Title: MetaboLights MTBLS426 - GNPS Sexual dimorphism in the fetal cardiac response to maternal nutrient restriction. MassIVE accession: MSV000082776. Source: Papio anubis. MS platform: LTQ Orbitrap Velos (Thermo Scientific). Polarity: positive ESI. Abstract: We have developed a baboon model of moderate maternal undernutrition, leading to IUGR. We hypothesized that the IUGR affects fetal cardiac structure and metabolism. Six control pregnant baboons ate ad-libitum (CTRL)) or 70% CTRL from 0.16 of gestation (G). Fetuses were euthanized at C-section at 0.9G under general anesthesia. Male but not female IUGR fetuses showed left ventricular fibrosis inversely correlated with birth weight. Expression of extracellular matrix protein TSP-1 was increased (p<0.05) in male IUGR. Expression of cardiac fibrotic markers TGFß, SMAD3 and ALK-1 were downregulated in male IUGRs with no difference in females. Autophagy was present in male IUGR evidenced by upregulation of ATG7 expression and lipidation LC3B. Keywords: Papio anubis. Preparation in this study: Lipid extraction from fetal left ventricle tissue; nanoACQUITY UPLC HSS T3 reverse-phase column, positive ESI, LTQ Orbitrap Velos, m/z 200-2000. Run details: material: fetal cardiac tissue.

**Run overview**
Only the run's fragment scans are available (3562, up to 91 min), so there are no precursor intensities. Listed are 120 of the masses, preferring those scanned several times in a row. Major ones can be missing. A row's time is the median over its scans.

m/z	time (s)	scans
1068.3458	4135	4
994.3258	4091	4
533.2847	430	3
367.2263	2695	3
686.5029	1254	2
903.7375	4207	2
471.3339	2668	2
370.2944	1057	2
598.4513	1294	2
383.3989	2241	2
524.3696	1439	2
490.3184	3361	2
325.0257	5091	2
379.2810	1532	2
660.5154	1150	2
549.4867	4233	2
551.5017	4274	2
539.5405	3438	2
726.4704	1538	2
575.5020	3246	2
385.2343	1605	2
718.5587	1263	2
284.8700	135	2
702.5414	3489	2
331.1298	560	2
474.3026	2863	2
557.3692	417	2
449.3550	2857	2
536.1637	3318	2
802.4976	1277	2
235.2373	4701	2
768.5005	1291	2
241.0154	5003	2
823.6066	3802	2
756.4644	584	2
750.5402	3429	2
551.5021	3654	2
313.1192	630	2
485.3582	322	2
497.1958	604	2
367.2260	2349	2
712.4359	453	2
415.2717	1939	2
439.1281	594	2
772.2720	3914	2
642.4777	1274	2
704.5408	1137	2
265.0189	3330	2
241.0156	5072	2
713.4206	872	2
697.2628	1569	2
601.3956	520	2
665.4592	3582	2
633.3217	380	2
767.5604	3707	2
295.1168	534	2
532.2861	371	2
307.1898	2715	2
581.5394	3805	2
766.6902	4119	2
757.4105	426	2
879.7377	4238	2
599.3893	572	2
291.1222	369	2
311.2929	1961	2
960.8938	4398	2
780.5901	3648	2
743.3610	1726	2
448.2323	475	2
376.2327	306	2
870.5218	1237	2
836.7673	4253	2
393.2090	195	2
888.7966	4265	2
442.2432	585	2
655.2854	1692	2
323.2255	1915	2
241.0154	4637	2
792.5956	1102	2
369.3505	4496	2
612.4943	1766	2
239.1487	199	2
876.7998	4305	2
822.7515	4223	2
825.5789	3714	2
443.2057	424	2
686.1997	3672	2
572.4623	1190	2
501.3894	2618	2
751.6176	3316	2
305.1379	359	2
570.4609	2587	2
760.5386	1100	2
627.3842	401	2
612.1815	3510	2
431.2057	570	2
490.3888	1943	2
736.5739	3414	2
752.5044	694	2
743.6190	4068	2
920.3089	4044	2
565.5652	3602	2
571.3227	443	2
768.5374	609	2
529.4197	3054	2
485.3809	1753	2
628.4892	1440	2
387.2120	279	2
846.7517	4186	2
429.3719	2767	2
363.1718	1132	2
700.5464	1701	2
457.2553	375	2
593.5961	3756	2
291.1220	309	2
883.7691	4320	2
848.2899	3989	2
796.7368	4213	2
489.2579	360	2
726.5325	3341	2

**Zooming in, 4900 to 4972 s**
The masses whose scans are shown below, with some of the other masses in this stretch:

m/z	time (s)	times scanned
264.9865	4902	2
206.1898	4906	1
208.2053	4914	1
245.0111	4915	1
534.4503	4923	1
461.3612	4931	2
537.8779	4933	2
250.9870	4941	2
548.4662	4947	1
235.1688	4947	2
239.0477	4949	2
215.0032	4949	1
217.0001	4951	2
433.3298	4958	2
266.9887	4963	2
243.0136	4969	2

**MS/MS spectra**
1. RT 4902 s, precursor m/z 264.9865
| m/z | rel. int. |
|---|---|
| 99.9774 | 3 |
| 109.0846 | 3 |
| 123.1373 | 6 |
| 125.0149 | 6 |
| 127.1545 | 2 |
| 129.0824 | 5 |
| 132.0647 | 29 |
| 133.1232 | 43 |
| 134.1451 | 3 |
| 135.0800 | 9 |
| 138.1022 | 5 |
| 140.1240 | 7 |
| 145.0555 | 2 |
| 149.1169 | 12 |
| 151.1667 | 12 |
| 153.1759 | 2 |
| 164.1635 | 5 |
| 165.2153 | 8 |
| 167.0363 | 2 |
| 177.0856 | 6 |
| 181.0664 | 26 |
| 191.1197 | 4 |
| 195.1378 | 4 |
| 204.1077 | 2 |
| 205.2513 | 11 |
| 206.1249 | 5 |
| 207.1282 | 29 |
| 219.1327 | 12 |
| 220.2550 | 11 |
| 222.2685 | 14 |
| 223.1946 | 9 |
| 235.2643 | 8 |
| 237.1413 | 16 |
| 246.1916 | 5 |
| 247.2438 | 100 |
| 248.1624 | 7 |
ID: Unknown.

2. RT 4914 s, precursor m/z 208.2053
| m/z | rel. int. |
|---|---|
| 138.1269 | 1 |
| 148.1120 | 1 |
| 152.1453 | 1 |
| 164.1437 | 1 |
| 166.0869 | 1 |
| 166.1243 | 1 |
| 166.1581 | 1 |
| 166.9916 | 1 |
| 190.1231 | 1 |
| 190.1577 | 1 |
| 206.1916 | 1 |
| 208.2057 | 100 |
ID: Ion formula probably C14H26N+.

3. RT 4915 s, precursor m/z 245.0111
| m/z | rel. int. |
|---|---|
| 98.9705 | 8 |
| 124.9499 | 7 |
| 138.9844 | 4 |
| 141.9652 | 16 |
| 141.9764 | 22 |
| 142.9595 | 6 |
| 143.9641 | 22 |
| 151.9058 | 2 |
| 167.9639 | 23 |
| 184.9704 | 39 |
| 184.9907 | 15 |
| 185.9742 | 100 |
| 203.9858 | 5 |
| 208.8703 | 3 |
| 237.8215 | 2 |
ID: Reads as inorganic or metal-containing ion. Estimated probability 0.80.

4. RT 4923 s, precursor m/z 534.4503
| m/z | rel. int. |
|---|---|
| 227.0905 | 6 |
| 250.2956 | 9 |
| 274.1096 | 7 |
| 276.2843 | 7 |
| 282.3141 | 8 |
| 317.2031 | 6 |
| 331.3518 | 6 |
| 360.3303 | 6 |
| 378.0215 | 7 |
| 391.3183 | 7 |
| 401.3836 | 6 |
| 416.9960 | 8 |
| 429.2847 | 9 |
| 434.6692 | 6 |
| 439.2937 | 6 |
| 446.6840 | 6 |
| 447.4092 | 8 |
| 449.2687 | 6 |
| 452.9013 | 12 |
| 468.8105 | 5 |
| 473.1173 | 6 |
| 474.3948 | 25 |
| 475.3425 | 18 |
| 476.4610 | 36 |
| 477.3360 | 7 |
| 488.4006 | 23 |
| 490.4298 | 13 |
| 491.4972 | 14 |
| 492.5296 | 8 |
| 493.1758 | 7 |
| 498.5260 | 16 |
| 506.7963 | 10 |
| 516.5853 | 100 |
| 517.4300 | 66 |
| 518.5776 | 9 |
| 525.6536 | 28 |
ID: Ion formula probably C33H60NO4+. Much of the strong signal is not assigned to this ion.

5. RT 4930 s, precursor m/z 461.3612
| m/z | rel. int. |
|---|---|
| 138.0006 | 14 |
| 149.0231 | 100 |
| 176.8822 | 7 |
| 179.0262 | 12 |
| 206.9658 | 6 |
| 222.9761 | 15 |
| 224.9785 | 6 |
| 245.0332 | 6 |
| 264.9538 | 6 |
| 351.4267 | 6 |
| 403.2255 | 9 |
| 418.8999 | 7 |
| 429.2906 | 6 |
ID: Likely formula C29H48O4 ([M+H]+, ion C29H49O4+). Estimated probability 0.74. Class: Benzene and substituted derivatives. This scan alone may not settle the call.
Peak formulas, by exact mass: 149.0231 C8H5O3+
Candidates for C29H48O4 [M+H]+, with the chance of each: 1-O-decyl 2-O-undecyl benzene-1,2-dicarboxylate, CCCCCCCCCCCOC(=O)c1ccccc1C(=O)OCCCCCCCCCC (0.07) | 2-henicosoxycarbonylbenzoic acid, CCCCCCCCCCCCCCCCCCCCCOC(=O)c1ccccc1C(=O)O (0.07) | 1-O-butyl 2-O-heptadecyl benzene-1,2-dicarboxylate, CCCCCCCCCCCCCCCCCOC(=O)c1ccccc1C(=O)OCCCC (0.03) | none of these (0.83)

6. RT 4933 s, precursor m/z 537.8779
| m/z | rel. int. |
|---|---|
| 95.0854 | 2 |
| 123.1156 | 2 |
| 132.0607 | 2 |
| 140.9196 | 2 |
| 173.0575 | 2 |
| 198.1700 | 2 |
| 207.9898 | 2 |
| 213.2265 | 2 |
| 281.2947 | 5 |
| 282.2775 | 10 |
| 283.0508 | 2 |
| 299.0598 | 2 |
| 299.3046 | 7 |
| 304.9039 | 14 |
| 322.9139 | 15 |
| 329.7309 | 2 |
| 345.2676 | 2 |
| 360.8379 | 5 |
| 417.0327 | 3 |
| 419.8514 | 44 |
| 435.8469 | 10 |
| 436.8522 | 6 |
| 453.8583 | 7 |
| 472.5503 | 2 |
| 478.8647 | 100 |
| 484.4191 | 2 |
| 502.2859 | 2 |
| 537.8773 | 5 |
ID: Reads as inorganic or metal-containing ion. Estimated probability 0.80.

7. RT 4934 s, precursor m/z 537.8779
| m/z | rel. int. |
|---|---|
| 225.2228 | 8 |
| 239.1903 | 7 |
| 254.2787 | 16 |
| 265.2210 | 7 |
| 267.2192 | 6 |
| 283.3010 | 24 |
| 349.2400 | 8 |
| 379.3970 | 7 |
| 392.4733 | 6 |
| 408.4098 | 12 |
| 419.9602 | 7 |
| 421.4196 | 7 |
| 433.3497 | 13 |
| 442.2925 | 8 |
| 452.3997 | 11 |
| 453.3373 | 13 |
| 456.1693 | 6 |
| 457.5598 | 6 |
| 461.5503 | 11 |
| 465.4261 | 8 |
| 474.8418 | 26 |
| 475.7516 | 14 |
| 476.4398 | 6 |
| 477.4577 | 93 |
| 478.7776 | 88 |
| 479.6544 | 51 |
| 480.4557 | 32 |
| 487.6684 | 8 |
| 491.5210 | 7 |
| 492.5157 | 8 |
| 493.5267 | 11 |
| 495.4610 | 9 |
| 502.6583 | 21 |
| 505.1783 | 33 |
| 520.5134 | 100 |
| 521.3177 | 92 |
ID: Reads as inorganic or metal-containing ion. This scan alone may not settle the call. Estimated probability 0.78.

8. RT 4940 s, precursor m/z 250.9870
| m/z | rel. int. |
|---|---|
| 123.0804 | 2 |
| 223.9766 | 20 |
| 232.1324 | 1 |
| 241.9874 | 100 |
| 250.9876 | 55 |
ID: Reads as inorganic or metal-containing ion. Estimated probability 0.80.

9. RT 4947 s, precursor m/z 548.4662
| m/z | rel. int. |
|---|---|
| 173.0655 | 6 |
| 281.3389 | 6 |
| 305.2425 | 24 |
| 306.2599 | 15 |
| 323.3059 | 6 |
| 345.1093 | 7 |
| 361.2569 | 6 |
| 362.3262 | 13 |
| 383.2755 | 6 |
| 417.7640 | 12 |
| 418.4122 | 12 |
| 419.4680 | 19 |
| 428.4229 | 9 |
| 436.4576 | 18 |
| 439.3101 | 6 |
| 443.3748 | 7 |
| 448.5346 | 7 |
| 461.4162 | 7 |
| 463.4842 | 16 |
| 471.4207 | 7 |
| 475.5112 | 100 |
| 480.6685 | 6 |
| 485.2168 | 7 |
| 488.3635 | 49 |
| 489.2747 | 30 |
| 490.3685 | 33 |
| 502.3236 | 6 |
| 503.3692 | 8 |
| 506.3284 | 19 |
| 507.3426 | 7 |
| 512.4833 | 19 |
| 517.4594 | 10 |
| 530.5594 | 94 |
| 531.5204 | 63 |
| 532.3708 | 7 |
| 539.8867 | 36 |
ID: Ion formula probably C34H62NO4+. Much of the strong signal is not assigned to this ion.

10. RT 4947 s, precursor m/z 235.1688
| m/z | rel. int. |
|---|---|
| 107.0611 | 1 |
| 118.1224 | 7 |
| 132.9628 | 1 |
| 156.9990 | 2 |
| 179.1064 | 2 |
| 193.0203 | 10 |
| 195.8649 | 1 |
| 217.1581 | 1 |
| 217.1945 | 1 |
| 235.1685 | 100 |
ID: Ion formula probably C15H23O2+. The call may need more than this one scan.

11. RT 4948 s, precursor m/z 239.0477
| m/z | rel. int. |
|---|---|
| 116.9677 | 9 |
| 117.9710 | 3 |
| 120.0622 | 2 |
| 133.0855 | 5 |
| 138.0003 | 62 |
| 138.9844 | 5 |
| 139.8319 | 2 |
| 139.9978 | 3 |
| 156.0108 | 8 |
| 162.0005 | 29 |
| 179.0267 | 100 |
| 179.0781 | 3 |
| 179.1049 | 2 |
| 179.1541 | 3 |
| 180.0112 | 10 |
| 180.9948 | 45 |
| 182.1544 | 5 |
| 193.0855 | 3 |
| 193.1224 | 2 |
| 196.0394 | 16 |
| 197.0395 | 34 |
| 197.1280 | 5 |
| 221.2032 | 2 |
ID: Precursor loses C2H4O2 to 179.0267. Ranked ion formulas (unconfirmed): C10H11N2O3S+ 0.68. If right, neutral C10H10N2O3S, [M+H]+. If C10H11N2O3S+: assigned ions: 180.9948 C8H5O3S+, 180.0112 C8H6NO2S+, 179.0267 C8H7N2OS+, 156.0108 C6H6NO2S+, 138.0003 C6H4NOS+.

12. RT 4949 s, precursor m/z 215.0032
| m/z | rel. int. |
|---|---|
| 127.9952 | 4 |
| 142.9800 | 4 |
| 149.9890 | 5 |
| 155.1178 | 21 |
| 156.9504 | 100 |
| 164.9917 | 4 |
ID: Ranked ion formulas (unconfirmed): C8H8ClN2OS+ 0.24.

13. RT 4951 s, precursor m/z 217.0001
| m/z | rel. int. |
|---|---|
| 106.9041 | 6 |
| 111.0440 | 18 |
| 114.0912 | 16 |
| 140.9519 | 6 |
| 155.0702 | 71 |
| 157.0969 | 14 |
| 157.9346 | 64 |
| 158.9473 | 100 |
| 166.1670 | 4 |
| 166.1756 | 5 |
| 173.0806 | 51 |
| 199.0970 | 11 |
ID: No confident match or formula.

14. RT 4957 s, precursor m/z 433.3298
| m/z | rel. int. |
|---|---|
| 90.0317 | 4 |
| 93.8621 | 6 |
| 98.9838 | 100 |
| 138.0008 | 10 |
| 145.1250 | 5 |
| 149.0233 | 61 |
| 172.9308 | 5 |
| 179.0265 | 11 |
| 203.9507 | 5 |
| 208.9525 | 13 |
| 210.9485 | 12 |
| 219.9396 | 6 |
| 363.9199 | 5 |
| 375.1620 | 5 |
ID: Ion formula probably C27H45O4+. Much of the strong signal is not assigned to this ion.

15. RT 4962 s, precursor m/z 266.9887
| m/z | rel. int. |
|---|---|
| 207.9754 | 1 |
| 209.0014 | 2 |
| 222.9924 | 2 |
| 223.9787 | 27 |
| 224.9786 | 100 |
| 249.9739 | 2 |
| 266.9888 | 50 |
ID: Reads as inorganic or metal-containing ion. Estimated probability 0.80.

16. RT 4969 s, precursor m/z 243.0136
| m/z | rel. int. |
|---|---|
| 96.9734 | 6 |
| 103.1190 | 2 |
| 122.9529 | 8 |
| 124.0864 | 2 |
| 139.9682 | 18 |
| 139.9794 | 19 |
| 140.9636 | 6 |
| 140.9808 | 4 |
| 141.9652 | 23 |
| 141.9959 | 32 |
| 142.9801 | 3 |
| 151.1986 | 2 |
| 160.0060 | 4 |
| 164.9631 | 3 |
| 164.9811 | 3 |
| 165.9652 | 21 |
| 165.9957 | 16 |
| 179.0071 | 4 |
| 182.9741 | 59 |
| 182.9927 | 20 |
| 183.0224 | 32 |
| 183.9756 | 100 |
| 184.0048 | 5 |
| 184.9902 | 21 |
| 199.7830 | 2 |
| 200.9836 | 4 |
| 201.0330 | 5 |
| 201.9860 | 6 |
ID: Reads as inorganic or metal-containing ion. Estimated probability 0.80.

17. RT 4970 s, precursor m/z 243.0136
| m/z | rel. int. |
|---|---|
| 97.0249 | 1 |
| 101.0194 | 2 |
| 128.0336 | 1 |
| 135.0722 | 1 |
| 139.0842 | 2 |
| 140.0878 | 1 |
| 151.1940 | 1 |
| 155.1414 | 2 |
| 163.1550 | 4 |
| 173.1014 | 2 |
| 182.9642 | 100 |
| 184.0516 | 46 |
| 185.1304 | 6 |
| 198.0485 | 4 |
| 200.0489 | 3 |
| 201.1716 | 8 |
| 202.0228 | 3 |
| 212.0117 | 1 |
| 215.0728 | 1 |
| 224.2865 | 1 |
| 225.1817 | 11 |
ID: Reads as inorganic or metal-containing ion. This scan alone may not settle the call. Estimated probability 0.78.

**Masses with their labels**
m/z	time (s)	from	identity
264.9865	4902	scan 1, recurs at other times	not assigned (perhaps background, or a peak's tail)
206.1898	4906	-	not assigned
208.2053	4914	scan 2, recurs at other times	tentatively C14H26N+ (perhaps background, or a peak's tail)
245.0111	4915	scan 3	probably an inorganic or metal-containing ion
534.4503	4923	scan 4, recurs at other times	tentatively C33H60NO4+ (the spectrum may be mixed) (perhaps background, or a peak's tail)
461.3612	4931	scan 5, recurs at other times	probably C29H48O4 [M+H]+ (perhaps background, or a peak's tail)
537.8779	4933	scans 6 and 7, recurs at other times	probably an inorganic or metal-containing ion (perhaps background, or a peak's tail)
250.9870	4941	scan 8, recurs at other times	probably an inorganic or metal-containing ion (perhaps background, or a peak's tail)
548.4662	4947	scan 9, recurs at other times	tentatively C34H62NO4+ (the spectrum may be mixed) (perhaps background, or a peak's tail)
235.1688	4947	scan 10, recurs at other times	tentatively C15H23O2+ (perhaps background, or a peak's tail)
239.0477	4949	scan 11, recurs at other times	not assigned (perhaps background, or a peak's tail)
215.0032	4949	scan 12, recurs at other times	not assigned (perhaps background, or a peak's tail)
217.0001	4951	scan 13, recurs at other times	not assigned (perhaps background, or a peak's tail)
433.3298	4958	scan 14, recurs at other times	tentatively C27H45O4+ (the spectrum may be mixed) (perhaps background, or a peak's tail)
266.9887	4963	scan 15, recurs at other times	probably an inorganic or metal-containing ion (perhaps background, or a peak's tail)
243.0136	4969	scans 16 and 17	probably an inorganic or metal-containing ion